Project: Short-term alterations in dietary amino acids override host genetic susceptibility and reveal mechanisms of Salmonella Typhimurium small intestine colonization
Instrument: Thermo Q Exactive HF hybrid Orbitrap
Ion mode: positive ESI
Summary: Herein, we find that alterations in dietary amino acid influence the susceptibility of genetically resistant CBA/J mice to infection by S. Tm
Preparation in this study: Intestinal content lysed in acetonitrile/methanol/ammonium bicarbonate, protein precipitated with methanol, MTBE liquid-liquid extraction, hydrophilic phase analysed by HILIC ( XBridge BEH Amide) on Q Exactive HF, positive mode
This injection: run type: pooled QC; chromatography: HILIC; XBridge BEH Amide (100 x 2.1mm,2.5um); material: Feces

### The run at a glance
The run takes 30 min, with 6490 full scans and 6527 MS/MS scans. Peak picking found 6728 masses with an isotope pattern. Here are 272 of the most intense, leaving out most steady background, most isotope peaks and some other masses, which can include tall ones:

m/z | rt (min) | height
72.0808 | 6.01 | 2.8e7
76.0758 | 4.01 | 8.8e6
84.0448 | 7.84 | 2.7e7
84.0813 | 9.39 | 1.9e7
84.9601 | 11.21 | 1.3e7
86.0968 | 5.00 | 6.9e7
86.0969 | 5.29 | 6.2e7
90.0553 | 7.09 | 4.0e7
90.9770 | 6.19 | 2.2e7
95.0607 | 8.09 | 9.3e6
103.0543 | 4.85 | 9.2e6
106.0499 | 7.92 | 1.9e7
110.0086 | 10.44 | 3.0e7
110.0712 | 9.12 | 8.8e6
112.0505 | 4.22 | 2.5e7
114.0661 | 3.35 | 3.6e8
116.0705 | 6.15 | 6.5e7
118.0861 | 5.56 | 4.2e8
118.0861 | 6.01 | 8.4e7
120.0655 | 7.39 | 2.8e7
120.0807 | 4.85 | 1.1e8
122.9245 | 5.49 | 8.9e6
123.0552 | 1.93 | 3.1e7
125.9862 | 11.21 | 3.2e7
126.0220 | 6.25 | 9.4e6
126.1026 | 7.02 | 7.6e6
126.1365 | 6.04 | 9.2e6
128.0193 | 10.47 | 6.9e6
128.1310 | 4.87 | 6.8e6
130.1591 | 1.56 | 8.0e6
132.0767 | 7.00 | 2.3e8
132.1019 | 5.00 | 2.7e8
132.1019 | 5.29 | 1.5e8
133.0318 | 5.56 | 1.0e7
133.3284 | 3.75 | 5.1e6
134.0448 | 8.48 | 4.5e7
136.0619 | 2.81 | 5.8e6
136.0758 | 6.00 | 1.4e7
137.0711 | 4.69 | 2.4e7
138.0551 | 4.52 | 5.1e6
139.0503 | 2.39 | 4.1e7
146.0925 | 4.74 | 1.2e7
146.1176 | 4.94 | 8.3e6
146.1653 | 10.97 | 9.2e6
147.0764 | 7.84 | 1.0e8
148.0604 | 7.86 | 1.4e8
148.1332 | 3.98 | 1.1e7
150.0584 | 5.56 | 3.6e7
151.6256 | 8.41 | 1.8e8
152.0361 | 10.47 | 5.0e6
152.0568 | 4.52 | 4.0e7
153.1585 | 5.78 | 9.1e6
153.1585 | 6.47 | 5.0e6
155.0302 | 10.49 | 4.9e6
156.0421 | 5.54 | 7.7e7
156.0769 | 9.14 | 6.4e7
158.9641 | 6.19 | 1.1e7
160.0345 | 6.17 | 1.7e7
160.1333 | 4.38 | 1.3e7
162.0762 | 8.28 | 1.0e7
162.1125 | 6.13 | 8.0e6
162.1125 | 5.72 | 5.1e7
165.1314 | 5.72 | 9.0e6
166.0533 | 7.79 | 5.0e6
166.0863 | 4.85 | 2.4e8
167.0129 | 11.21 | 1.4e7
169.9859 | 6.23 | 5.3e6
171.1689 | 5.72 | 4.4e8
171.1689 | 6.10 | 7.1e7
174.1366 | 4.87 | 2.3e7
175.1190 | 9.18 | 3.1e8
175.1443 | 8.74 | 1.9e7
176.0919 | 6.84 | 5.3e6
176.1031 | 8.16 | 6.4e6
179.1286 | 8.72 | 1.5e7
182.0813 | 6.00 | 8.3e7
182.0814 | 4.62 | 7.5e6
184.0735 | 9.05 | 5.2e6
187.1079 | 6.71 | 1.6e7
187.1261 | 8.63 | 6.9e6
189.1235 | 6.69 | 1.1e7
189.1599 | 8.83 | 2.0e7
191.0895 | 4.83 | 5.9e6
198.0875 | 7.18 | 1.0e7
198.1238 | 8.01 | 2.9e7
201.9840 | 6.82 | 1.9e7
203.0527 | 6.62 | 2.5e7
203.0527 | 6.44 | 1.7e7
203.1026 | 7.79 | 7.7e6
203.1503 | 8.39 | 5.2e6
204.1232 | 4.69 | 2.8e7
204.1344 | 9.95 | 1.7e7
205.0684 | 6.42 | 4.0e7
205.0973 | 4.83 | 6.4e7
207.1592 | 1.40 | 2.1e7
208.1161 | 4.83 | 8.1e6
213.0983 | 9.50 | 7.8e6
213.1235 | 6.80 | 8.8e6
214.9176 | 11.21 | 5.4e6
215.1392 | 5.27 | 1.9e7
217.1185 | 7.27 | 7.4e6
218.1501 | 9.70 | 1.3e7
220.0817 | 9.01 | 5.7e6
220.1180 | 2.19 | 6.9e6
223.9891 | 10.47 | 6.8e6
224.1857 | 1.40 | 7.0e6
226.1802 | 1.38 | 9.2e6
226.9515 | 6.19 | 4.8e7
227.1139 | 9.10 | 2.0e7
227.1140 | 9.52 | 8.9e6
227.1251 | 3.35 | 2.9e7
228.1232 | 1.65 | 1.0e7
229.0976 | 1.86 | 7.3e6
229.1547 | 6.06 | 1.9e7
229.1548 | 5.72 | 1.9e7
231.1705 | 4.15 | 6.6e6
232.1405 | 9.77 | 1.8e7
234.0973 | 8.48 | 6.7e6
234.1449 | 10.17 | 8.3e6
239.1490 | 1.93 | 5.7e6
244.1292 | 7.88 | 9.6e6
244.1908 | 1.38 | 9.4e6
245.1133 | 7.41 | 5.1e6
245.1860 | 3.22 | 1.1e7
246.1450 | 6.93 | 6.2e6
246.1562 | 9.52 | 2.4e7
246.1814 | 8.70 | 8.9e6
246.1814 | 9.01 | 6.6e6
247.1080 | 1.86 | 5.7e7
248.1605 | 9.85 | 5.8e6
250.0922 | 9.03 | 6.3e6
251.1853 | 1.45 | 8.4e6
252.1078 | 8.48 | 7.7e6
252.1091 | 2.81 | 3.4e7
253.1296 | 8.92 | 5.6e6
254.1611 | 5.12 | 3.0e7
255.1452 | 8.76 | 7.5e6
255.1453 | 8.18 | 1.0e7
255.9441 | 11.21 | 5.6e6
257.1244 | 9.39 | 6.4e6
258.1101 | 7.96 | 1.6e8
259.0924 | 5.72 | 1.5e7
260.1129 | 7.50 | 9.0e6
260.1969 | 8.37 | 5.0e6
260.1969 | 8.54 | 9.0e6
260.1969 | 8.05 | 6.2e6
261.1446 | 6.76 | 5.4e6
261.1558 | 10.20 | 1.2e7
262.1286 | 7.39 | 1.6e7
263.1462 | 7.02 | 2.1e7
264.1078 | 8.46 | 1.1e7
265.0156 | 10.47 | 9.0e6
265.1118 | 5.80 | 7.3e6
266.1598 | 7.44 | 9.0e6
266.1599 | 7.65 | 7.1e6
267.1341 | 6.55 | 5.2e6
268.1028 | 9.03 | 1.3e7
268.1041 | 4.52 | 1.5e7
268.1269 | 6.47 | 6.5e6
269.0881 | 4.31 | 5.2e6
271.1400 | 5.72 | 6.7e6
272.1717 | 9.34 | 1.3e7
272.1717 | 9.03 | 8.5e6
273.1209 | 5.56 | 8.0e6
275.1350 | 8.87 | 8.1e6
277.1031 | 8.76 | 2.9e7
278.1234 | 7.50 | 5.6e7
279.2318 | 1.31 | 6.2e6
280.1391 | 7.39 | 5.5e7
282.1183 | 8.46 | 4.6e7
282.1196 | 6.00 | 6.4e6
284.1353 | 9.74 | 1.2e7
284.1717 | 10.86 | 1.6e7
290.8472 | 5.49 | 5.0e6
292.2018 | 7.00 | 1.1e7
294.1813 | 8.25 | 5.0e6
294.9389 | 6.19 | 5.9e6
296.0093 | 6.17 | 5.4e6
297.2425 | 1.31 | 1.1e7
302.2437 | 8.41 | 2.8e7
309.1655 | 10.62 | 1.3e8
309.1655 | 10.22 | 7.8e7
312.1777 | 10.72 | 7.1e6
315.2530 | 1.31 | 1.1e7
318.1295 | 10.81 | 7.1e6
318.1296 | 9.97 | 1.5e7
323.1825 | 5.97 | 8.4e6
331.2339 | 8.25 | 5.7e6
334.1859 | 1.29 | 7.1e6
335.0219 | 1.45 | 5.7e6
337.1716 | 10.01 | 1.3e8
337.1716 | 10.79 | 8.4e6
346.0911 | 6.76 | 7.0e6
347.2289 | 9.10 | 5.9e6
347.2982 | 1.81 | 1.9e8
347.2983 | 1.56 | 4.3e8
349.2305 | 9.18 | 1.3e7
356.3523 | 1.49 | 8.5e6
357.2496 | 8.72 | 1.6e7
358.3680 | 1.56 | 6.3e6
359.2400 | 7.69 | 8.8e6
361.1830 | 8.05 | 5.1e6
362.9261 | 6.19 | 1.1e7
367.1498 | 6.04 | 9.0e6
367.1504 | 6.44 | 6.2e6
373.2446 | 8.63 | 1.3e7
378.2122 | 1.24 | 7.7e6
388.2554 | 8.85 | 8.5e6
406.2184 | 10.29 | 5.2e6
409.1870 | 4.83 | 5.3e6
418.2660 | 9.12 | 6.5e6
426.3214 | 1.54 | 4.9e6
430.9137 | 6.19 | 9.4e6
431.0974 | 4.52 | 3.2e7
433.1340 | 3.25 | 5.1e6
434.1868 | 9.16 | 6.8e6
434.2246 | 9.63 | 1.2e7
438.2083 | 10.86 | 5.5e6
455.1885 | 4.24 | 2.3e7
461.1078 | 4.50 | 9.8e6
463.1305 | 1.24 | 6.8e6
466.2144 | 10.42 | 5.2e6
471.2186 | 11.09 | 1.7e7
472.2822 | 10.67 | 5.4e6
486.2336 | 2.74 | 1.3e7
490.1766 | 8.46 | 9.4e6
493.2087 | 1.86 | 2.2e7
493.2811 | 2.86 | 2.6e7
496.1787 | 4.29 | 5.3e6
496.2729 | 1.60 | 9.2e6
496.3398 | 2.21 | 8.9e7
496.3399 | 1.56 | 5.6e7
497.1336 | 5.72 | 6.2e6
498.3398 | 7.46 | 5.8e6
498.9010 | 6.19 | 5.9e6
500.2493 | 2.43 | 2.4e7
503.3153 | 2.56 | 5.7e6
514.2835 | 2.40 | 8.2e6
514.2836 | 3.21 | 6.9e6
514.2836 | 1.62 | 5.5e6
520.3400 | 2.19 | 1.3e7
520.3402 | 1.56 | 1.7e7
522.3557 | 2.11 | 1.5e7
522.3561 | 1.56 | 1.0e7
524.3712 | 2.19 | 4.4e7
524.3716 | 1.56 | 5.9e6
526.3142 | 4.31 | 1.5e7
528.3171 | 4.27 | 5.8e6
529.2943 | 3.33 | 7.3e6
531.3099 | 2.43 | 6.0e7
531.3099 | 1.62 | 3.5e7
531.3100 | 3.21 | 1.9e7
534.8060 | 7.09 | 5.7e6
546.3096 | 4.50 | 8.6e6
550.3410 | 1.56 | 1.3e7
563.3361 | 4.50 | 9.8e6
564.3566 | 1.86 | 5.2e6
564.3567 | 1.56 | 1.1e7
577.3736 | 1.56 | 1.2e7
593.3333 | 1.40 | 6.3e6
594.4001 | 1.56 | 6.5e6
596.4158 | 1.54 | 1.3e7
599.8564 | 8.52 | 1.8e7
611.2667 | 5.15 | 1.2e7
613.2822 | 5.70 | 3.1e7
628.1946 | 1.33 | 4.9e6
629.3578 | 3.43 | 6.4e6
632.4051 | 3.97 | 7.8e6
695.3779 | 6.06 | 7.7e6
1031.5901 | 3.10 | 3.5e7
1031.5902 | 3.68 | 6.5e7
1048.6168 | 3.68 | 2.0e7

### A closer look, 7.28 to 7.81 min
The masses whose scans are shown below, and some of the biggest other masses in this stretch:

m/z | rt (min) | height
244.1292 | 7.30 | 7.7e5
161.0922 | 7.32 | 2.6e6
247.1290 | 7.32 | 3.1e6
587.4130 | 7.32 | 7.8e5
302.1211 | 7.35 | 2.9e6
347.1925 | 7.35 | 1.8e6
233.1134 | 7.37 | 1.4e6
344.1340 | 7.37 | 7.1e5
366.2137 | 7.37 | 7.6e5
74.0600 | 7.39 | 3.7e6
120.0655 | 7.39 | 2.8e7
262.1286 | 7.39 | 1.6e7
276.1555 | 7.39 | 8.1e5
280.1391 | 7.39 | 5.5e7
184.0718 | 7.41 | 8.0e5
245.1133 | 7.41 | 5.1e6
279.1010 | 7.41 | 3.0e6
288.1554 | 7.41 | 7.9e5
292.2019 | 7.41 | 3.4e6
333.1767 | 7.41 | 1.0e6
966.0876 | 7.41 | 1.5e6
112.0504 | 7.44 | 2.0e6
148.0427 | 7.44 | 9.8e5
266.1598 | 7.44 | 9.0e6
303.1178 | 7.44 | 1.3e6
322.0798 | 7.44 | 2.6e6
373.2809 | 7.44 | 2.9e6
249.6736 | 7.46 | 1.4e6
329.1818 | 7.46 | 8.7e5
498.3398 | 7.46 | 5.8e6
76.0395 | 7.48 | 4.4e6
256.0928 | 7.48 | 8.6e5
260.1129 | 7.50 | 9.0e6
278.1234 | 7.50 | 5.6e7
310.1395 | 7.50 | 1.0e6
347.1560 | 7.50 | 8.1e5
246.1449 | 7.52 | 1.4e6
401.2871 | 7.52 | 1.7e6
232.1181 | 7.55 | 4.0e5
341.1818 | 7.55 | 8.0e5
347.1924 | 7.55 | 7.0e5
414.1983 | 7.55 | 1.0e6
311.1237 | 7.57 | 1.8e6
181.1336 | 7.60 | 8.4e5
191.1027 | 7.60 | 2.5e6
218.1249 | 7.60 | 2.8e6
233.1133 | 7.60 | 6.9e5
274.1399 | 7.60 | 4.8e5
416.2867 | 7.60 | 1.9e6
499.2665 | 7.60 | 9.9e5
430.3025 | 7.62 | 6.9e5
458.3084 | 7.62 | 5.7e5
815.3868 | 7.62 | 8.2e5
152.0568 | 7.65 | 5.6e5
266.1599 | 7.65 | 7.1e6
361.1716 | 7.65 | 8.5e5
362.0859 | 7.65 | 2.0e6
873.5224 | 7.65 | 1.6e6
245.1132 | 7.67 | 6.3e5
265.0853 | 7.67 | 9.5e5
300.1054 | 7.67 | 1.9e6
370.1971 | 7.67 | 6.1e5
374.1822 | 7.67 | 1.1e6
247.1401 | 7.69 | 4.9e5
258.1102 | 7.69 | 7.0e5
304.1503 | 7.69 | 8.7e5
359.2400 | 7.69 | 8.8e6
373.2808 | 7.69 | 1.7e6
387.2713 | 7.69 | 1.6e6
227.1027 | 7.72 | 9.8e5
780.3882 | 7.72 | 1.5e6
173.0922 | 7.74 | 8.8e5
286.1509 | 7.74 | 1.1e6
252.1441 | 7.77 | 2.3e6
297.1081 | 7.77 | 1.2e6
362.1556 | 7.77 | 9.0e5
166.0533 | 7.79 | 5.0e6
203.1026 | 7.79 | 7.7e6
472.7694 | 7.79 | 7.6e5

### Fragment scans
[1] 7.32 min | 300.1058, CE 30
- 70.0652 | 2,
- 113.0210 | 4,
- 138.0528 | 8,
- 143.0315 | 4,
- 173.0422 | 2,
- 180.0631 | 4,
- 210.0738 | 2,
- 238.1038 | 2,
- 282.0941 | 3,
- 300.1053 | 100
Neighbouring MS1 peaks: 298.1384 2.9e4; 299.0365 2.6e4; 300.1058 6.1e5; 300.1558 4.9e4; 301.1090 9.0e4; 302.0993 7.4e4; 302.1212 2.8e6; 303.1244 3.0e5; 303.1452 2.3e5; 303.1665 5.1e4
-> C11H19NNaO7+; most likely C11H19NO7 as [M+Na]+. No structure assigned. Likely class: Carboxylic acids and derivatives.
Peaks: 300.1053: precursor; 282.0941: C11H17NNaO6+ (loss of H2O); 210.0738: C8H13NNaO4+ (loss of C3H6O3); 180.0631: C7H11NNaO3+; 173.0422: C5H10NaO5+; 143.0315: C4H8NaO4+; 138.0528: C5H9NNaO2+; 113.0210: C3H6NaO3+; 70.0652: C4H8N+
Possible structures for C11H19NO7 [M+Na]+ (probability): O=C(CN1CCCC1C(=O)O)C(O)C(O)C(O)CO 0.11; O=C(O)C1CCCN1C1C(O)OC(CO)C(O)C1O 0.09; N-(1-Deoxy-1-fructosyl)proline, O=C(O)C1CCCN1CC1(O)OC(CO)C(O)C1O 0.04; O=C(O)C1CCCN1C1(CO)OC(CO)C(O)C1O 0.04; none of these 0.72

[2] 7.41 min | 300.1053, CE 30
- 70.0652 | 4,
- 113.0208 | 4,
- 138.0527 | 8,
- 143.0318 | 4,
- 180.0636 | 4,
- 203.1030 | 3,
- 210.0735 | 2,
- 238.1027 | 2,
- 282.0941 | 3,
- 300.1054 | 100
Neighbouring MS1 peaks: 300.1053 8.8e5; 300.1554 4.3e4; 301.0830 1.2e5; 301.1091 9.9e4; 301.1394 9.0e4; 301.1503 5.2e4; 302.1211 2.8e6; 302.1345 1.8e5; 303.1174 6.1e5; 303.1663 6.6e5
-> C11H19NNaO7+; most likely C11H19NO7 as [M+Na]+. No structure assigned. Likely class: Carboxylic acids and derivatives.
Peaks: 300.1054: precursor; 282.0941: C11H17NNaO6+ (loss of H2O); 210.0735: C8H13NNaO4+ (loss of C3H6O3); 180.0636: C7H11NNaO3+; 143.0318: C4H8NaO4+; 138.0527: C5H9NNaO2+; 113.0208: C3H6NaO3+; 70.0652: C4H8N+
Possible structures for C11H19NO7 [M+Na]+ (probability): O=C(CN1CCCC1C(=O)O)C(O)C(O)C(O)CO 0.11; O=C(O)C1CCCN1C1C(O)OC(CO)C(O)C1O 0.09; N-(1-Deoxy-1-fructosyl)proline, O=C(O)C1CCCN1CC1(O)OC(CO)C(O)C1O 0.04; O=C(O)C1CCCN1C1(CO)OC(CO)C(O)C1O 0.04; none of these 0.72

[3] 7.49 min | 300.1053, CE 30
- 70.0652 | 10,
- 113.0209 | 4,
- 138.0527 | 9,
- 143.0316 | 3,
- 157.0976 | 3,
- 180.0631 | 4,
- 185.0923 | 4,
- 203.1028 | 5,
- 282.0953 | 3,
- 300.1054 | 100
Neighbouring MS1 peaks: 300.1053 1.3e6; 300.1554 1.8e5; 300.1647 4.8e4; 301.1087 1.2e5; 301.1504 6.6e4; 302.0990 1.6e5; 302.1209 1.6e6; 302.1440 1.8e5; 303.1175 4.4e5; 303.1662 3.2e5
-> C11H19NNaO7+; most likely C11H19NO7 as [M+Na]+. No structure assigned. Likely class: Carboxylic acids and derivatives.
Peaks: 300.1054: precursor; 282.0953: C11H17NNaO6+ (loss of H2O); 180.0631: C7H11NNaO3+; 143.0316: C4H8NaO4+; 138.0527: C5H9NNaO2+; 113.0209: C3H6NaO3+; 70.0652: C4H8N+
Possible structures for C11H19NO7 [M+Na]+ (probability): O=C(CN1CCCC1C(=O)O)C(O)C(O)C(O)CO 0.11; O=C(O)C1CCCN1C1C(O)OC(CO)C(O)C1O 0.09; N-(1-Deoxy-1-fructosyl)proline, O=C(O)C1CCCN1CC1(O)OC(CO)C(O)C1O 0.04; O=C(O)C1CCCN1C1(CO)OC(CO)C(O)C1O 0.04; none of these 0.72

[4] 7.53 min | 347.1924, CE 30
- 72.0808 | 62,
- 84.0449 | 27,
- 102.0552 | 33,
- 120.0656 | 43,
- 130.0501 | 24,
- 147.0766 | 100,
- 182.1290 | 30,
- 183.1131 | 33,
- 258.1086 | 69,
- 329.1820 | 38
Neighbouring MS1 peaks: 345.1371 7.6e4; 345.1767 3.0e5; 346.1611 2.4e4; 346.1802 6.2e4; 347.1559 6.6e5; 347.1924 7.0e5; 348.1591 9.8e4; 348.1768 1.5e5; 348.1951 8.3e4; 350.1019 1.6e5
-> C14H27N4O6+; most likely C14H26N4O6 as [M+H]+. No structure assigned.
Peaks: 329.1820: C14H25N4O5+ (loss of H2O); 258.1086: C10H16N3O5+ (loss of C4H11NO); 183.1131: C9H15N2O2+; 182.1290: C9H16N3O+; 147.0766: C5H11N2O3+; 130.0501: C5H8NO3+; 120.0656: C4H10NO3+; 102.0552: C4H8NO2+; 84.0449: C4H6NO+; 72.0808: C4H10N+

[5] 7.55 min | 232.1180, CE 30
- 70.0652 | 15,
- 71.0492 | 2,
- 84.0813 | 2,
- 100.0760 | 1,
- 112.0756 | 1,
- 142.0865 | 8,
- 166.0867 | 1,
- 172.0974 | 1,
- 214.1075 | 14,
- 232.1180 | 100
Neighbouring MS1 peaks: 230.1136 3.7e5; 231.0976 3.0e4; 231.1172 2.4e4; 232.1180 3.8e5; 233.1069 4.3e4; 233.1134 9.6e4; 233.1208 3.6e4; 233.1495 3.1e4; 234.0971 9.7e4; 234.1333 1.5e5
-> Ion formula C10H18NO5+; adduct and structure open.
Peaks: 232.1180: precursor; 214.1075: C10H16NO4+ (loss of H2O); 172.0974: C8H14NO3+ (loss of C2H4O2); 166.0867: C9H12NO2+; 142.0865: C7H12NO2+ (loss of C3H6O3); 112.0756: C6H10NO+; 100.0760: C5H10NO+; 84.0813: C5H10N+; 71.0492: C4H7O+; 70.0652: C4H8N+

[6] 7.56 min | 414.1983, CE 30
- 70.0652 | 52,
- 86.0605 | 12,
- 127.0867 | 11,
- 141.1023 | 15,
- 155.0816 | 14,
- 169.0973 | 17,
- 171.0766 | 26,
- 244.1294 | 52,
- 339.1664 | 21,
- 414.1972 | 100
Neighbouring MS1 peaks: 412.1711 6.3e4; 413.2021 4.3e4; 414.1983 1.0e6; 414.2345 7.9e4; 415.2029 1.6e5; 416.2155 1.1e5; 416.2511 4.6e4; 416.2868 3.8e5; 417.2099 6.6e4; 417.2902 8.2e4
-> C17H28N5O7+; most likely C17H27N5O7 as [M+H]+. No structure assigned. Likely class: Polypeptides.
Peaks: 414.1972: precursor; 339.1664: C15H23N4O5+ (loss of C2H5NO2); 244.1294: C10H18N3O4+; 171.0766: C7H11N2O3+; 169.0973: C8H13N2O2+; 155.0816: C7H11N2O2+; 141.1023: C7H13N2O+; 127.0867: C6H11N2O+; 86.0605: C4H8NO+; 70.0652: C4H8N+
Possible structures for C17H27N5O7 [M+H]+ (probability): CC(NC(=O)C1CCCN1C(=O)CNC(=O)C1CC(O)CN1)C(=O)NCC(=O)O (in silico) 0.17; none of these 0.83

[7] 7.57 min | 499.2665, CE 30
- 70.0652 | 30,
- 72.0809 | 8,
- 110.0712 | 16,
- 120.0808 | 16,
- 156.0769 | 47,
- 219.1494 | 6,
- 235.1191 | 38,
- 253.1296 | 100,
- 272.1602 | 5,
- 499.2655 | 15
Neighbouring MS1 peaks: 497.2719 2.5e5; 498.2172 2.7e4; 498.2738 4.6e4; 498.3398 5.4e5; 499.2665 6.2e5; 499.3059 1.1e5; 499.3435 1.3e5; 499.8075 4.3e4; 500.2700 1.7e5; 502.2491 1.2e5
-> Ion formula C25H35N6O5+; adduct and structure open.
Peaks: 499.2655: precursor; 272.1602: C12H22N3O4+; 253.1296: C11H17N4O3+; 235.1191: C11H15N4O2+; 219.1494: C13H19N2O+; 156.0769: C6H10N3O2+; 120.0808: C8H10N+; 110.0712: C5H8N3+; 72.0809: C4H10N+; 70.0652: C4H8N+

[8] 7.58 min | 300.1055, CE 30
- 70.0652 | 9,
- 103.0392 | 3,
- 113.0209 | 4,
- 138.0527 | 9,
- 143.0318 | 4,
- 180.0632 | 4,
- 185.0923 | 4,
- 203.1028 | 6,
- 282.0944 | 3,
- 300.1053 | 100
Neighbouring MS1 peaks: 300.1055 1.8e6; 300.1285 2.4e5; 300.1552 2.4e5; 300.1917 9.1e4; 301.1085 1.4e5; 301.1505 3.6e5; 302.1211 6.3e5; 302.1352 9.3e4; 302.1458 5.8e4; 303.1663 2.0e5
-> C11H19NNaO7+; most likely C11H19NO7 as [M+Na]+. No structure assigned. Likely class: Carboxylic acids and derivatives.
Peaks: 300.1053: precursor; 282.0944: C11H17NNaO6+ (loss of H2O); 180.0632: C7H11NNaO3+; 143.0318: C4H8NaO4+; 138.0527: C5H9NNaO2+; 113.0209: C3H6NaO3+; 103.0392: C4H7O3+; 70.0652: C4H8N+
Possible structures for C11H19NO7 [M+Na]+ (probability): O=C(CN1CCCC1C(=O)O)C(O)C(O)C(O)CO 0.11; O=C(O)C1CCCN1C1C(O)OC(CO)C(O)C1O 0.09; N-(1-Deoxy-1-fructosyl)proline, O=C(O)C1CCCN1CC1(O)OC(CO)C(O)C1O 0.04; O=C(O)C1CCCN1C1(CO)OC(CO)C(O)C1O 0.04; none of these 0.72

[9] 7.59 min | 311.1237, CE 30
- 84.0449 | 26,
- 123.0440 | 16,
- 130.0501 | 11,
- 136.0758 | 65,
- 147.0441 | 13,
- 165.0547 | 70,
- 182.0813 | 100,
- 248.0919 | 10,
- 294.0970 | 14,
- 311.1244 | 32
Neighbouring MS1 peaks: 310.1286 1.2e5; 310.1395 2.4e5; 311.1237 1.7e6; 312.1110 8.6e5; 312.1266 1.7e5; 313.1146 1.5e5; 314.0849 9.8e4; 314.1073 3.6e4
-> Putatively Glutamyltyrosine (C14H18N2O6, [M+H]+): c1cc(CC(N=C(O)CCC(N)C(=O)O)C(=O)O)ccc1O.
Peaks: 311.1244: precursor; 294.0970: C14H16NO6+ (loss of NH3); 248.0919: C13H14NO4+ (loss of CH5NO2); 182.0813: C9H12NO3+; 165.0547: C9H9O3+ (piece *C(Cc1ccc(O)cc1)C(=O)O); 147.0441: C9H7O2+; 136.0758: C8H10NO+ tyrosine immonium; 130.0501: C5H8NO3+; 123.0440: C7H7O2+; 84.0449: C4H6NO+

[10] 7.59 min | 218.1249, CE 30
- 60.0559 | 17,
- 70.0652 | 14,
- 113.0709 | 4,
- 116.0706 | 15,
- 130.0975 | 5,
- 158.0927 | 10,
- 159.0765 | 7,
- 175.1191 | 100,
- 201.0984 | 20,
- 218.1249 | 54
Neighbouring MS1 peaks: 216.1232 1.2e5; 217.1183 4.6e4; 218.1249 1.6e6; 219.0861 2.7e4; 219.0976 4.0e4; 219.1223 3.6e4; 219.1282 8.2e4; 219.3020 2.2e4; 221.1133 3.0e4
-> C7H16N5O3+; most likely C7H15N5O3 as [M+H]+. No structure assigned.
Peaks: 218.1249: precursor; 201.0984: C7H13N4O3+ (loss of NH3); 175.1191: C6H15N4O2+ (loss of HNCO); 159.0765: C6H11N2O3+ (loss of CH5N3); 158.0927: C6H12N3O2+ (loss of CH4N2O); 130.0975: C5H12N3O+ (loss of C2H4N2O2); 116.0706: C5H10NO2+; 113.0709: C5H9N2O+; 70.0652: C4H8N+
Possible structures for C7H15N5O3 [M+H]+ (probability): NC(=O)NC(CCCN=C(N)N)C(=O)O 0.49; none of these 0.51

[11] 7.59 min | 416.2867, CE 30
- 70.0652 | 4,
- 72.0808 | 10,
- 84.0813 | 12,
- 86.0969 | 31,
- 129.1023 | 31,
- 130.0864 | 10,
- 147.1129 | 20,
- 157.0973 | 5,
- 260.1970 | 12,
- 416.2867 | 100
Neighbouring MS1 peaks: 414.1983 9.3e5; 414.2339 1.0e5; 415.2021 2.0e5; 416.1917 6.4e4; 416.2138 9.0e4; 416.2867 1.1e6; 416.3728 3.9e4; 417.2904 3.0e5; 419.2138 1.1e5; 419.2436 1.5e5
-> C19H38N5O5+; most likely C19H37N5O5 as [M+H]+. No structure assigned. Likely class: Polypeptides.
Peaks: 416.2867: precursor; 260.1970: C12H26N3O3+; 157.0973: C7H13N2O2+; 147.1129: C6H15N2O2+; 130.0864: C6H12NO2+; 129.1023: C6H13N2O+; 86.0969: C5H12N+; 84.0813: C5H10N+; 72.0808: C4H10N+; 70.0652: C4H8N+

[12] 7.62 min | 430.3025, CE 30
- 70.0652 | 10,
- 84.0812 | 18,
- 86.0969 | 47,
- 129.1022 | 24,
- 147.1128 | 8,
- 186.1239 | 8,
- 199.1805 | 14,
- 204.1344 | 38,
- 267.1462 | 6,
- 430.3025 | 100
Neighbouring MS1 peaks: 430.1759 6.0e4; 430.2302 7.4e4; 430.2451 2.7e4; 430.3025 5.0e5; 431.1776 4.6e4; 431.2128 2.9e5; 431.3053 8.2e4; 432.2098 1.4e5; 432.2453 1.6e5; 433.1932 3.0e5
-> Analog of isoleucylisoleucyllysine (CCC(C)C(N)C(=O)NC(C(=O)NC(CCCCN)C(=O)O)C(C)CC); mass difference +57.0215, +C2H3NO. Likely C20H39N5O5, observed as [M+H]+. The link is tentative.
Peaks: 430.3025: precursor; 204.1344: C8H18N3O3+; 199.1805: C11H23N2O+; 186.1239: C8H16N3O2+; 147.1128: C6H15N2O2+; 129.1022: C6H13N2O+; 86.0969: C5H12N+; 84.0812: C5H10N+; 70.0652: C4H8N+

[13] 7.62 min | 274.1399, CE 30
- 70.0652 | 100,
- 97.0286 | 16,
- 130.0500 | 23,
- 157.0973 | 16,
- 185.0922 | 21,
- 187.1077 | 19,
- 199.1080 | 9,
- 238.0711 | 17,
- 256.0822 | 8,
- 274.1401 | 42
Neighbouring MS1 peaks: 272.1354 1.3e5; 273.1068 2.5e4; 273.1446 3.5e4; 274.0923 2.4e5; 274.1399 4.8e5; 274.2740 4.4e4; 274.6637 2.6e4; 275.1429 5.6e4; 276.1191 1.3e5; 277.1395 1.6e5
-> C11H20N3O5+; most likely C11H19N3O5 as [M+H]+. No structure assigned.
Peaks: 274.1401: precursor; 199.1080: C9H15N2O3+ (loss of C2H5NO2); 187.1077: C8H15N2O3+ (loss of C3H5NO2); 185.0922: C8H13N2O3+ (loss of C3H7NO2); 157.0973: C7H13N2O2+; 130.0500: C5H8NO3+; 97.0286: C5H5O2+; 70.0652: C4H8N+

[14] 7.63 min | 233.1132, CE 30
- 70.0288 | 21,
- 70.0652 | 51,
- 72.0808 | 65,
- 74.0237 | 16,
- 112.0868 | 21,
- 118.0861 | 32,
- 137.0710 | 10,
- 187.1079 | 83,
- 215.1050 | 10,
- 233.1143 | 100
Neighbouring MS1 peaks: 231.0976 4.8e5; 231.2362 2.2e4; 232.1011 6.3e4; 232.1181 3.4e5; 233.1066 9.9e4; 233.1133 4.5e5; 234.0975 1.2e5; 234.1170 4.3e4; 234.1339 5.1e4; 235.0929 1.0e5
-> Tentative: Aspartyl-Valine (C9H16N2O5, [M+H]+), CC(C)C(NC(=O)C(N)CC(=O)O)C(=O)O, or a close isomer. Compound class: Organic acids and derivatives > Carboxylic acids and derivatives.
Peaks: 233.1143: precursor; 187.1079: C8H15N2O3+ (loss of CH2O2); 118.0861: C5H12NO2+; 74.0237: C2H4NO2+; 72.0808: C4H10N+; 70.0288: C3H4NO+

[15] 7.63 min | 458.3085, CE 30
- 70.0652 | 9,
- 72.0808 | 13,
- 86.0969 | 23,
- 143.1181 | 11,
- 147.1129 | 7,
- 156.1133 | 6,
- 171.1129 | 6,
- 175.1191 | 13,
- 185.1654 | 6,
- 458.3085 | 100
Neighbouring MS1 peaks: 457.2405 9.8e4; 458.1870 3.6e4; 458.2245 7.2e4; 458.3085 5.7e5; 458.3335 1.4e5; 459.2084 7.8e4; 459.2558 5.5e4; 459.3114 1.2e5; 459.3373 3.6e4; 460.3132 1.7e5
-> C20H40N7O5+; most likely C20H39N7O5 as [M+H]+. No structure assigned. Likely class: Polypeptides.
Peaks: 458.3085: precursor; 185.1654: C10H21N2O+; 175.1191: C6H15N4O2+; 171.1129: C8H15N2O2+; 156.1133: C7H14N3O+; 147.1129: C6H15N2O2+; 143.1181: C7H15N2O+; 86.0969: C5H12N+; 72.0808: C4H10N+; 70.0652: C4H8N+

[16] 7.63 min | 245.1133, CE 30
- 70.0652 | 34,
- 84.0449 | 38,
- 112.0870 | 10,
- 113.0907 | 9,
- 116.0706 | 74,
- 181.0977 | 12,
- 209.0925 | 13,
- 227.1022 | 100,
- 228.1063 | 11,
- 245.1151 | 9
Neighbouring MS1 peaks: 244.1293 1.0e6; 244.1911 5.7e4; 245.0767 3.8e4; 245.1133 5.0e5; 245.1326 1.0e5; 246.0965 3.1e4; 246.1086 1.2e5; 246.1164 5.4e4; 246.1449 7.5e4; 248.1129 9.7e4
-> [M+H]+ of C10H16N2O5; a weak lead is Glu-Pro, NC(CCC(=O)O)C(=O)N1CCCC1C(=O)O or something close to it. Likely class: Carboxylic acids and derivatives.
Peaks: 245.1151: precursor; 227.1022: C10H15N2O4+ (loss of H2O); 209.0925: C10H13N2O3+ (loss of 2 H2O); 181.0977: C9H13N2O2+ (loss of CH2O2 + H2O); 116.0706: C5H10NO2+; 84.0449: C4H6NO+; 70.0652: C4H8N+

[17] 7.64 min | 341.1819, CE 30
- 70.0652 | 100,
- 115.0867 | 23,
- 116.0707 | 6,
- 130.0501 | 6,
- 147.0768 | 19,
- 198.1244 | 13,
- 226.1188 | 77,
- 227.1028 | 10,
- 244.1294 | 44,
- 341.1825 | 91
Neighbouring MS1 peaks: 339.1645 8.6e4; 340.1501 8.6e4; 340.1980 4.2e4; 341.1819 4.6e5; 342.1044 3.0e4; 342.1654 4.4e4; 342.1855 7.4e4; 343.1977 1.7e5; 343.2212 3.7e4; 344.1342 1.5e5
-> [M+H]+ of C15H24N4O5; a weak lead is Pro-Gln-Pro, NC(=O)CCC(NC(=O)C1CCCN1)C(=O)N1CCCC1C(=O)O or something close to it. Likely class: Polypeptides.
Peaks: 341.1825: precursor; 244.1294: C10H18N3O4+ (loss of C5H7NO); 227.1028: C10H15N2O4+; 226.1188: C10H16N3O3+; 198.1244: C9H16N3O2+; 147.0768: C5H11N2O3+; 130.0501: C5H8NO3+; 116.0707: C5H10NO2+; 115.0867: C5H11N2O+; 70.0652: C4H8N+

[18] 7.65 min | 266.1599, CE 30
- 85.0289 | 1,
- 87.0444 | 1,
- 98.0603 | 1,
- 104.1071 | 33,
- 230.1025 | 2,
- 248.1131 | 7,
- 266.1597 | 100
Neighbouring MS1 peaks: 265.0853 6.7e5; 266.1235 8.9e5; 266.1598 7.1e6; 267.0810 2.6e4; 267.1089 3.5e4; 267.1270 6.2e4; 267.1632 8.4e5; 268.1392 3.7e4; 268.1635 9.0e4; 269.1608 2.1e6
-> Ion formula C11H24NO6+; adduct and structure open. Likely class: Organooxygen compounds.
Peaks: 266.1597: precursor; 104.1071: C5H14NO+

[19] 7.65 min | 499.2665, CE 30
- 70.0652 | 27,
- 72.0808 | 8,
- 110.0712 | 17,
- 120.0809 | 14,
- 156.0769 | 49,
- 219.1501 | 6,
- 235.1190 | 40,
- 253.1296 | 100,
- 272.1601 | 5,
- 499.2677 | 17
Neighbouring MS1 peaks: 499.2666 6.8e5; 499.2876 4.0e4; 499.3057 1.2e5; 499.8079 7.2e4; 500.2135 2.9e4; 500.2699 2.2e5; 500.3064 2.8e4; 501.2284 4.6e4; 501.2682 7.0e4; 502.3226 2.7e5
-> Ion formula C25H35N6O5+; adduct and structure open.
Peaks: 499.2677: precursor; 272.1601: C12H22N3O4+; 253.1296: C11H17N4O3+; 235.1190: C11H15N4O2+; 219.1501: C13H19N2O+; 156.0769: C6H10N3O2+; 120.0809: C8H10N+; 110.0712: C5H8N3+; 72.0808: C4H10N+; 70.0652: C4H8N+

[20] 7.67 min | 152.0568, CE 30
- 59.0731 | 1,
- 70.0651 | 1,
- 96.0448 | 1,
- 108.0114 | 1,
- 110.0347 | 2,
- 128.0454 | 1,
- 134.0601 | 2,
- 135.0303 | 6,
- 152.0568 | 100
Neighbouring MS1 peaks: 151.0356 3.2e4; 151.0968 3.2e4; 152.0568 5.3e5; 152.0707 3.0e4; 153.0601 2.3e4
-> Ion formula C5H6N5O+; adduct and structure open.
Peaks: 152.0568: precursor; 135.0303: C5H3N4O+ (loss of NH3); 110.0347: C4H4N3O+ (loss of CH2N2)

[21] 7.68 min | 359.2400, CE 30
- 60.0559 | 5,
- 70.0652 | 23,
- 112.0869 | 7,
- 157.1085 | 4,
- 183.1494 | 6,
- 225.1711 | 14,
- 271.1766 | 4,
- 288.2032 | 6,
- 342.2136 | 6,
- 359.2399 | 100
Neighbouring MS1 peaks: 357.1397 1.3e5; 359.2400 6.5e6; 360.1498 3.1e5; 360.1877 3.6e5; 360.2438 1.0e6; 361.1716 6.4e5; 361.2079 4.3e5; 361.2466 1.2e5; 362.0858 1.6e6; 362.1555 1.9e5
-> C15H31N6O4+; most likely C15H30N6O4 as [M+H]+. No structure assigned.
Peaks: 359.2399: precursor; 342.2136: C15H28N5O4+ (loss of NH3); 288.2032: C12H26N5O3+ (loss of C3H5NO); 271.1766: C12H23N4O3+ (loss of C3H8N2O); 225.1711: C11H21N4O+; 183.1494: C10H19N2O+; 157.1085: C6H13N4O+; 112.0869: C5H10N3+; 70.0652: C4H8N+
Possible structures for C15H30N6O4 [M+H]+ (probability): Arg-Leu-Ala, CC(C)CC(NC(=O)C(N)CCCN=C(N)N)C(=O)NC(C)C(=O)O 0.16; Arg-Ile-Ala, CCC(C)C(NC(=O)C(N)CCCN=C(N)N)C(=O)NC(C)C(=O)O 0.09; none of these 0.75

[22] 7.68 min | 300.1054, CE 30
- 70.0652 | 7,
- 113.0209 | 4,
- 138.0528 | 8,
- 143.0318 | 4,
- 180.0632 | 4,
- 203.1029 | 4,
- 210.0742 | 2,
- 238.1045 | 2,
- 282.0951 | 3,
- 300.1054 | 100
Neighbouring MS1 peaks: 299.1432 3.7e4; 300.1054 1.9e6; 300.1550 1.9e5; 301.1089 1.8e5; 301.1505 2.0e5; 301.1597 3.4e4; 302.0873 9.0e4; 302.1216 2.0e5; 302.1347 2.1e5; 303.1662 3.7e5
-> C11H19NNaO7+; most likely C11H19NO7 as [M+Na]+. No structure assigned. Likely class: Carboxylic acids and derivatives.
Peaks: 300.1054: precursor; 282.0951: C11H17NNaO6+ (loss of H2O); 238.1045: C10H17NNaO4+ (loss of CH2O3); 210.0742: C8H13NNaO4+ (loss of C3H6O3); 180.0632: C7H11NNaO3+; 143.0318: C4H8NaO4+; 138.0528: C5H9NNaO2+; 113.0209: C3H6NaO3+; 70.0652: C4H8N+
Possible structures for C11H19NO7 [M+Na]+ (probability): O=C(CN1CCCC1C(=O)O)C(O)C(O)C(O)CO 0.11; O=C(O)C1CCCN1C1C(O)OC(CO)C(O)C1O 0.09; N-(1-Deoxy-1-fructosyl)proline, O=C(O)C1CCCN1CC1(O)OC(CO)C(O)C1O 0.04; O=C(O)C1CCCN1C1(CO)OC(CO)C(O)C1O 0.04; none of these 0.72

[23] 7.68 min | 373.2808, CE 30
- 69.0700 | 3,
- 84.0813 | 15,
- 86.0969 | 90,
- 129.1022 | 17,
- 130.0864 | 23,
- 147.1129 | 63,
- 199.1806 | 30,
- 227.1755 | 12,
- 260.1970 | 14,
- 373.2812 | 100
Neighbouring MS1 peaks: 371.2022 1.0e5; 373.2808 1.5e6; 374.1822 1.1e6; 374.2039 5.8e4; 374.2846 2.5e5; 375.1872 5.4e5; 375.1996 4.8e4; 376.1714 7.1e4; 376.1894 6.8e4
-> Neutral formula C18H36N4O4 ([M+H]+); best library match isoleucylisoleucyllysine, SMILES CCC(C)C(N)C(=O)NC(C(=O)NC(CCCCN)C(=O)O)C(C)CC. Isomers are not excluded. Compound class: Polypeptides.
Peaks: 373.2812: precursor; 260.1970: C12H26N3O3+; 227.1755: C12H23N2O2+; 199.1806: C11H23N2O+; 147.1129: C6H15N2O2+; 130.0864: C6H12NO2+; 129.1022: C6H13N2O+; 86.0969: C5H12N+; 84.0813: C5H10N+

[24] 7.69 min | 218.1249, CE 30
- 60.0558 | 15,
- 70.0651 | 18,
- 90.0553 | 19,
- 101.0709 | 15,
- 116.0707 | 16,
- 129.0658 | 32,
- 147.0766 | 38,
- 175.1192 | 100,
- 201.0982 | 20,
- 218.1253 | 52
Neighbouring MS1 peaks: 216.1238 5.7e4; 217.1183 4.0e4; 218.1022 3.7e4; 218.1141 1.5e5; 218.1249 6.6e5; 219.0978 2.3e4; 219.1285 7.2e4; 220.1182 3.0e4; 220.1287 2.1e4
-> C7H16N5O3+; most likely C7H15N5O3 as [M+H]+. No structure assigned. Likely class: Carboxylic acids and derivatives.
Peaks: 218.1253: precursor; 201.0982: C7H13N4O3+ (loss of NH3); 175.1192: C6H15N4O2+ (loss of HNCO); 147.0766: C5H11N2O3+ (loss of C2H5N3); 129.0658: C5H9N2O2+ (loss of C2H7N3O); 116.0707: C5H10NO2+; 101.0709: C4H9N2O+; 90.0553: C3H8NO2+; 70.0651: C4H8N+
Possible structures for C7H15N5O3 [M+H]+ (probability): NC(=O)NC(CCCN=C(N)N)C(=O)O 0.49; none of these 0.51

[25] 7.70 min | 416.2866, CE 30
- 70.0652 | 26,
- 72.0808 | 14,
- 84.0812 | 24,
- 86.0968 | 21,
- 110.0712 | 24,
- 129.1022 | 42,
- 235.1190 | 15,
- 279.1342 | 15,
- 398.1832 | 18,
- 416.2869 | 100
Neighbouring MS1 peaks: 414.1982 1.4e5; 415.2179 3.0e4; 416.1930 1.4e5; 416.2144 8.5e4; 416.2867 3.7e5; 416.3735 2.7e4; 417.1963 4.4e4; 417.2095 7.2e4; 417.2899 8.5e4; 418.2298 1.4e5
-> C19H38N5O5+; most likely C19H37N5O5 as [M+H]+. No structure assigned. Likely class: Polypeptides.
Peaks: 416.2869: precursor; 129.1022: C6H13N2O+; 110.0712: C5H8N3+; 86.0968: C5H12N+; 84.0812: C5H10N+; 72.0808: C4H10N+; 70.0652: C4H8N+

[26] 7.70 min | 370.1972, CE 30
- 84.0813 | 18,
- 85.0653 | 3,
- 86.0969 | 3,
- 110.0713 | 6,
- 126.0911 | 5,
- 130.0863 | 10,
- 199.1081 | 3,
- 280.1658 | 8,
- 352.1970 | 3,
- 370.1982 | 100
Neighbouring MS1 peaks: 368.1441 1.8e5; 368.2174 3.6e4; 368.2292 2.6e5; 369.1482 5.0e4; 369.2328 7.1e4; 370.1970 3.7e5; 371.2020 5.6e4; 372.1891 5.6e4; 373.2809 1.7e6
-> Ion formula probably C17H28N3O6+.
Peaks: 370.1982: precursor; 280.1658: C14H22N3O3+ (loss of C3H6O3); 199.1081: C9H15N2O3+; 130.0863: C6H12NO2+; 126.0911: C7H12NO+; 110.0713: C5H8N3+; 86.0969: C5H12N+; 85.0653: C5H9O+; 84.0813: C5H10N+

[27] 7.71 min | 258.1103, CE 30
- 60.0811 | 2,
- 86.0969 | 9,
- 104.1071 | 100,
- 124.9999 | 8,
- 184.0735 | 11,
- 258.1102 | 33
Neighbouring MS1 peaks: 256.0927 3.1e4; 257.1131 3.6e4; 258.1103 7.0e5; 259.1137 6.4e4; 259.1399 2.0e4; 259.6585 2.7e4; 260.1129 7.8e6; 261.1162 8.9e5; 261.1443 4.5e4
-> Level 2: Glycero-3-phosphocholine | C8H20NO6P | [M+H]+ | C[N+](C)(C)CCOP(=O)([O-])OCC(O)CO.
Peaks: 258.1102: precursor; 184.0735: C5H15NO4P+ (loss of C3H6O2); 124.9999: C2H6O4P+; 104.1071: C5H14NO+; 86.0969: C5H12N+; 60.0811: C3H10N+

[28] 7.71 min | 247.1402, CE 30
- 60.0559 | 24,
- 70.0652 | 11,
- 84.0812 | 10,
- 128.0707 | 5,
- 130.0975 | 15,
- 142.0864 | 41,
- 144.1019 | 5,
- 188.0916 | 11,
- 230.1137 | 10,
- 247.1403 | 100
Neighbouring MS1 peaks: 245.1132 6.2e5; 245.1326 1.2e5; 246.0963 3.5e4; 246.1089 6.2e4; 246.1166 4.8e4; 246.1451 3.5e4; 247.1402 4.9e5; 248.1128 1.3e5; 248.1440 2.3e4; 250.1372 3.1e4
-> C9H19N4O4+; most likely C9H18N4O4 as [M+H]+. No structure assigned. Likely class: Carboxylic acids and derivatives.
Peaks: 247.1403: precursor; 230.1137: C9H16N3O4+ (loss of NH3); 188.0916: C8H14NO4+ (loss of CH5N3); 144.1019: C7H14NO2+; 142.0864: C7H12NO2+; 130.0975: C5H12N3O+; 128.0707: C6H10NO2+; 84.0812: C5H10N+; 70.0652: C4H8N+
Possible structures for C9H18N4O4 [M+H]+ (probability): Octopine, CC(NC(CCCNC(=N)N)C(=O)O)C(=O)O 0.46; none of these 0.54

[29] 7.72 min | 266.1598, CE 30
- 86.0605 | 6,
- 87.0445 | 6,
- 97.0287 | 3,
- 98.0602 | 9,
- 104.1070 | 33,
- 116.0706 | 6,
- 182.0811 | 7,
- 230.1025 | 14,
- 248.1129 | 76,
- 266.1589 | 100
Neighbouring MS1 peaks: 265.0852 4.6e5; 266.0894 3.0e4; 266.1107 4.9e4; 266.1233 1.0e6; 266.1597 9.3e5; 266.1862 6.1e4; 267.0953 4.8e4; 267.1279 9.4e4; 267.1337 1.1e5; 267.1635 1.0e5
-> Ion formula C11H24NO6+; adduct and structure open. The spectrum may be mixed.

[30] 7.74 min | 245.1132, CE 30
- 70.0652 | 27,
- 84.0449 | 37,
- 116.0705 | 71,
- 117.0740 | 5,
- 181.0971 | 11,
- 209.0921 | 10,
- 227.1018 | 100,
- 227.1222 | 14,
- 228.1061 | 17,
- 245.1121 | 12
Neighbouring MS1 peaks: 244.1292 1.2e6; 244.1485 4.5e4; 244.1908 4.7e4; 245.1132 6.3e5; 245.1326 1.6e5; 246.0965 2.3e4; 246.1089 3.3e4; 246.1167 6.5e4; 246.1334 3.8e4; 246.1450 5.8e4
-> Ion formula C10H17N2O5+; adduct and structure open. Likely class: Carboxylic acids and derivatives.
Peaks: 245.1121: precursor; 209.0921: C10H13N2O3+ (loss of 2 H2O); 181.0971: C9H13N2O2+ (loss of CH2O2 + H2O); 116.0705: C5H10NO2+; 84.0449: C4H6NO+; 70.0652: C4H8N+

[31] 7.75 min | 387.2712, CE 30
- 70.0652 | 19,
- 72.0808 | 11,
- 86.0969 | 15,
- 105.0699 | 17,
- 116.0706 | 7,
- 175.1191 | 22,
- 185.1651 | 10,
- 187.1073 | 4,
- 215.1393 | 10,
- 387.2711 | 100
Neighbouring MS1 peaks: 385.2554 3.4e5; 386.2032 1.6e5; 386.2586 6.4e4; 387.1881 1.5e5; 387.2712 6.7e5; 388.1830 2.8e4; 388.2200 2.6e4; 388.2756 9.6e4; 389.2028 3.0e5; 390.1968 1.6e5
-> [M+H]+ of C17H34N6O4; a weak lead is VIR, CCC(C)C(NC(=O)C(N)C(C)C)C(=O)NC(CCCN=C(N)N)C(=O)O or something close to it.
Peaks: 387.2711: precursor; 215.1393: C10H19N2O3+; 187.1073: C8H15N2O3+; 185.1651: C10H21N2O+; 175.1191: C6H15N4O2+; 116.0706: C5H10NO2+; 105.0699: C8H9+; 86.0969: C5H12N+; 72.0808: C4H10N+; 70.0652: C4H8N+
Possible structures for C17H34N6O4 [M+H]+ (probability): VIR, CCC(C)C(NC(=O)C(N)C(C)C)C(=O)NC(CCCN=C(N)N)C(=O)O 0.18; valylleucylarginine, CC(C)CC(NC(=O)C(N)C(C)C)C(=O)NC(CCCN=C(N)N)C(=O)O 0.10; none of these 0.72

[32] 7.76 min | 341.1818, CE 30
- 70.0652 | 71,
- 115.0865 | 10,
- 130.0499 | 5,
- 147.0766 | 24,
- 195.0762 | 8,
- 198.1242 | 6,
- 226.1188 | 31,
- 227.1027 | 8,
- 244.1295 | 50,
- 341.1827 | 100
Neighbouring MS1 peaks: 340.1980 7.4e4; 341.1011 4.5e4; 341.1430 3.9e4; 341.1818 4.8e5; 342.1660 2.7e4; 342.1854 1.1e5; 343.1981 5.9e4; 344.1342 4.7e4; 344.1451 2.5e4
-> [M+H]+ of C15H24N4O5; probably Pro-Pro-Gln, NC(=O)CCC(NC(=O)C1CCCN1C(=O)C1CCCN1)C(=O)O or a near isomer. Likely class: Polypeptides.
Peaks: 341.1827: precursor; 244.1295: C10H18N3O4+ (loss of C5H7NO); 227.1027: C10H15N2O4+; 226.1188: C10H16N3O3+; 198.1242: C9H16N3O2+; 195.0762: C9H11N2O3+; 147.0766: C5H11N2O3+; 130.0499: C5H8NO3+; 115.0865: C5H11N2O+; 70.0652: C4H8N+

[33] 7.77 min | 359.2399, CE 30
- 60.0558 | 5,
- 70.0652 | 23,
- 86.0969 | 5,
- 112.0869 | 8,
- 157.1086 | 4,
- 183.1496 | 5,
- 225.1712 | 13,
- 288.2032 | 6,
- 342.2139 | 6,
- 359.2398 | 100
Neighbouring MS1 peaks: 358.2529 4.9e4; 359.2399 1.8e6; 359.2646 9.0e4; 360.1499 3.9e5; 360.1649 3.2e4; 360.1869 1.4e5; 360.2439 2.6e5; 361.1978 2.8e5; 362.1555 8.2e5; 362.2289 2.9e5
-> C15H31N6O4+; most likely C15H30N6O4 as [M+H]+. No structure assigned. Likely class: Polypeptides.
Peaks: 359.2398: precursor; 342.2139: C15H28N5O4+ (loss of NH3); 288.2032: C12H26N5O3+ (loss of C3H5NO); 225.1712: C11H21N4O+; 183.1496: C10H19N2O+; 157.1086: C6H13N4O+; 112.0869: C5H10N3+; 86.0969: C5H12N+; 70.0652: C4H8N+
Possible structures for C15H30N6O4 [M+H]+ (probability): Arg-Leu-Ala, CC(C)CC(NC(=O)C(N)CCCN=C(N)N)C(=O)NC(C)C(=O)O 0.16; Arg-Ile-Ala, CCC(C)C(NC(=O)C(N)CCCN=C(N)N)C(=O)NC(C)C(=O)O 0.09; none of these 0.75

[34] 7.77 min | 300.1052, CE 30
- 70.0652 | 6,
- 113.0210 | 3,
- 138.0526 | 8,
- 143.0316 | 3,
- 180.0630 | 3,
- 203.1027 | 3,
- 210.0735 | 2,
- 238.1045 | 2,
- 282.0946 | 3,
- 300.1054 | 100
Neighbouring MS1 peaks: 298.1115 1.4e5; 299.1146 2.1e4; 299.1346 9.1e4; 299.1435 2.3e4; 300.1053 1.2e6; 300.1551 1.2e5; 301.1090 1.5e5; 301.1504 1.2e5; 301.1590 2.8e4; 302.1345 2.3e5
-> C11H19NNaO7+; most likely C11H19NO7 as [M+Na]+. No structure assigned. Likely class: Carboxylic acids and derivatives.
Peaks: 300.1054: precursor; 282.0946: C11H17NNaO6+ (loss of H2O); 238.1045: C10H17NNaO4+ (loss of CH2O3); 210.0735: C8H13NNaO4+ (loss of C3H6O3); 180.0630: C7H11NNaO3+; 143.0316: C4H8NaO4+; 138.0526: C5H9NNaO2+; 113.0210: C3H6NaO3+; 70.0652: C4H8N+
Possible structures for C11H19NO7 [M+Na]+ (probability): O=C(CN1CCCC1C(=O)O)C(O)C(O)C(O)CO 0.11; O=C(O)C1CCCN1C1C(O)OC(CO)C(O)C1O 0.09; N-(1-Deoxy-1-fructosyl)proline, O=C(O)C1CCCN1CC1(O)OC(CO)C(O)C1O 0.04; O=C(O)C1CCCN1C1(CO)OC(CO)C(O)C1O 0.04; none of these 0.72

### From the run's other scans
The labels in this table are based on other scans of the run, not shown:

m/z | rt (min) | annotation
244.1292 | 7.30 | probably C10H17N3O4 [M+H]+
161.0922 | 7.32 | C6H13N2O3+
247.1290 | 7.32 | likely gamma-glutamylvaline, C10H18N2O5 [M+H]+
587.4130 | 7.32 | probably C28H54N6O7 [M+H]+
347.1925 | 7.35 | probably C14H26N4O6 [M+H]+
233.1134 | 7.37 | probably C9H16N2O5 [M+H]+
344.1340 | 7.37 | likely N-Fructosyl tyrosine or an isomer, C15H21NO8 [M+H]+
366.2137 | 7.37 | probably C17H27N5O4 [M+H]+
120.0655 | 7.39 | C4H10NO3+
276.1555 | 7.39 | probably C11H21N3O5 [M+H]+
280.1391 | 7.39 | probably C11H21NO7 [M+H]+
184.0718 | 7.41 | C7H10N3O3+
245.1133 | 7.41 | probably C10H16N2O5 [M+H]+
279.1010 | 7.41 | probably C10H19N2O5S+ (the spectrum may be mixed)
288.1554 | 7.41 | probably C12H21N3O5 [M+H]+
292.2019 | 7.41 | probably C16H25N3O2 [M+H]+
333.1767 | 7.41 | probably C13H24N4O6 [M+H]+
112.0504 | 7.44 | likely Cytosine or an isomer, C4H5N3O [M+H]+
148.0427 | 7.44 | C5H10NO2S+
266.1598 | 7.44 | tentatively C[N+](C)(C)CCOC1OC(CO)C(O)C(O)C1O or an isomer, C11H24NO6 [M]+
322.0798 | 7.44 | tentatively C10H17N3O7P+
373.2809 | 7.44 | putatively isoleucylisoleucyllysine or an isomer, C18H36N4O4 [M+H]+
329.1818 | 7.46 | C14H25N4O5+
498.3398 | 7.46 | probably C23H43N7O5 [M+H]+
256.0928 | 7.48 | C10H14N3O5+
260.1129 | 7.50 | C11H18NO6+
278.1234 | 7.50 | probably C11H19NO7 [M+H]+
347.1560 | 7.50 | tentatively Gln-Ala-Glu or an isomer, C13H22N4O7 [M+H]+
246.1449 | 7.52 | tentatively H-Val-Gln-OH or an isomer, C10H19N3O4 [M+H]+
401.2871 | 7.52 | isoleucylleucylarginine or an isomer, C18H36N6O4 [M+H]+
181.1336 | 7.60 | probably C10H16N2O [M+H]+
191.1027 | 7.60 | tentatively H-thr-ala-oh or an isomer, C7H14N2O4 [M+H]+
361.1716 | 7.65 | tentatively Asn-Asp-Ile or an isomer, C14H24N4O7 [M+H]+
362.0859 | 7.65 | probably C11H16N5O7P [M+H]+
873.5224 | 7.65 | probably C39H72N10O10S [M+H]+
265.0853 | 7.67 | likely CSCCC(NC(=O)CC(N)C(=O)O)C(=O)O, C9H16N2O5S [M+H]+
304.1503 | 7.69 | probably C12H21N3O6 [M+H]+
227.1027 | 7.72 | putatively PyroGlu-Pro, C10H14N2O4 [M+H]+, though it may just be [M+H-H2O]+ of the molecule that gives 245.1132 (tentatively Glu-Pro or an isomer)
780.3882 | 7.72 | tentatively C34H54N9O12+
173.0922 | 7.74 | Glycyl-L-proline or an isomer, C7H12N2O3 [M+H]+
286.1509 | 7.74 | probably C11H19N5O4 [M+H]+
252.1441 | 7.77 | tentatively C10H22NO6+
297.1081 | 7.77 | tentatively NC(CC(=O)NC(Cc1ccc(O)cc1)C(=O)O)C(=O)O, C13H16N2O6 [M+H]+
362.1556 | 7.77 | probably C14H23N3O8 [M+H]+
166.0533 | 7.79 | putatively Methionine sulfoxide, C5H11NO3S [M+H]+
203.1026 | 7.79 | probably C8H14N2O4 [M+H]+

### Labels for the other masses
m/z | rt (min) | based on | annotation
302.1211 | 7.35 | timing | probably [M+Na]+ of the molecule that gives 280.1391 (C11H21NO7)
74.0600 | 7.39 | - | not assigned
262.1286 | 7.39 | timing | probably [M+H-H2O]+ of the molecule that gives 280.1391 (C11H21NO7)
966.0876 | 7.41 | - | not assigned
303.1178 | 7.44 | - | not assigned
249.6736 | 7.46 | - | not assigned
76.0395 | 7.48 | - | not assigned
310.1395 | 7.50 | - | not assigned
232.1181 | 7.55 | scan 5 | C10H18NO5+
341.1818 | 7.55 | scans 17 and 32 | likely Pro-Pro-Gln or an isomer, C15H24N4O5 [M+H]+
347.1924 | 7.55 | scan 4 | probably C14H26N4O6 [M+H]+
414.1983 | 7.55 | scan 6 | probably C17H27N5O7 [M+H]+
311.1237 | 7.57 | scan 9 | putatively Glutamyltyrosine, C14H18N2O6 [M+H]+
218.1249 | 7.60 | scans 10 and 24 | probably C7H15N5O3 [M+H]+
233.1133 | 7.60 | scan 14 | tentatively Aspartyl-Valine or an isomer, C9H16N2O5 [M+H]+
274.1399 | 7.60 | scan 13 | probably C11H19N3O5 [M+H]+
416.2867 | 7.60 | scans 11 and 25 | probably C19H37N5O5 [M+H]+
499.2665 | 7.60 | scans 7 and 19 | C25H35N6O5+
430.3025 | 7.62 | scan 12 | probably C20H39N5O5 [M+H]+
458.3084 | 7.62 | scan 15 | probably C20H39N7O5 [M+H]+
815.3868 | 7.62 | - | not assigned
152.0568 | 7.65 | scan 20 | C5H6N5O+
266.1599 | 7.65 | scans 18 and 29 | C11H24NO6+
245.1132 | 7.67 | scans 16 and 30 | tentatively Glu-Pro or an isomer, C10H16N2O5 [M+H]+
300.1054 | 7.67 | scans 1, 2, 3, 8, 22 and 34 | probably C11H19NO7 [M+Na]+
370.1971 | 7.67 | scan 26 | tentatively C17H28N3O6+
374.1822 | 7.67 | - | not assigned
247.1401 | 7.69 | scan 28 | probably C9H18N4O4 [M+H]+
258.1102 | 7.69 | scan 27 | putatively Glycero-3-phosphocholine, C8H20NO6P [M+H]+
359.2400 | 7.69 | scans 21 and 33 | probably C15H30N6O4 [M+H]+
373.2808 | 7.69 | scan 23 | putatively isoleucylisoleucyllysine or an isomer, C18H36N4O4 [M+H]+
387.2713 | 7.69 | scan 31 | tentatively VIR or an isomer, C17H34N6O4 [M+H]+
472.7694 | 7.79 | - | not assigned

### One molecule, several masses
- At 7.39 min, 3 masses probably come from one molecule, C11H21NO7: 280.1391 [M+H]+, 302.1211 [M+Na]+ and 262.1286 [M+H-H2O]+.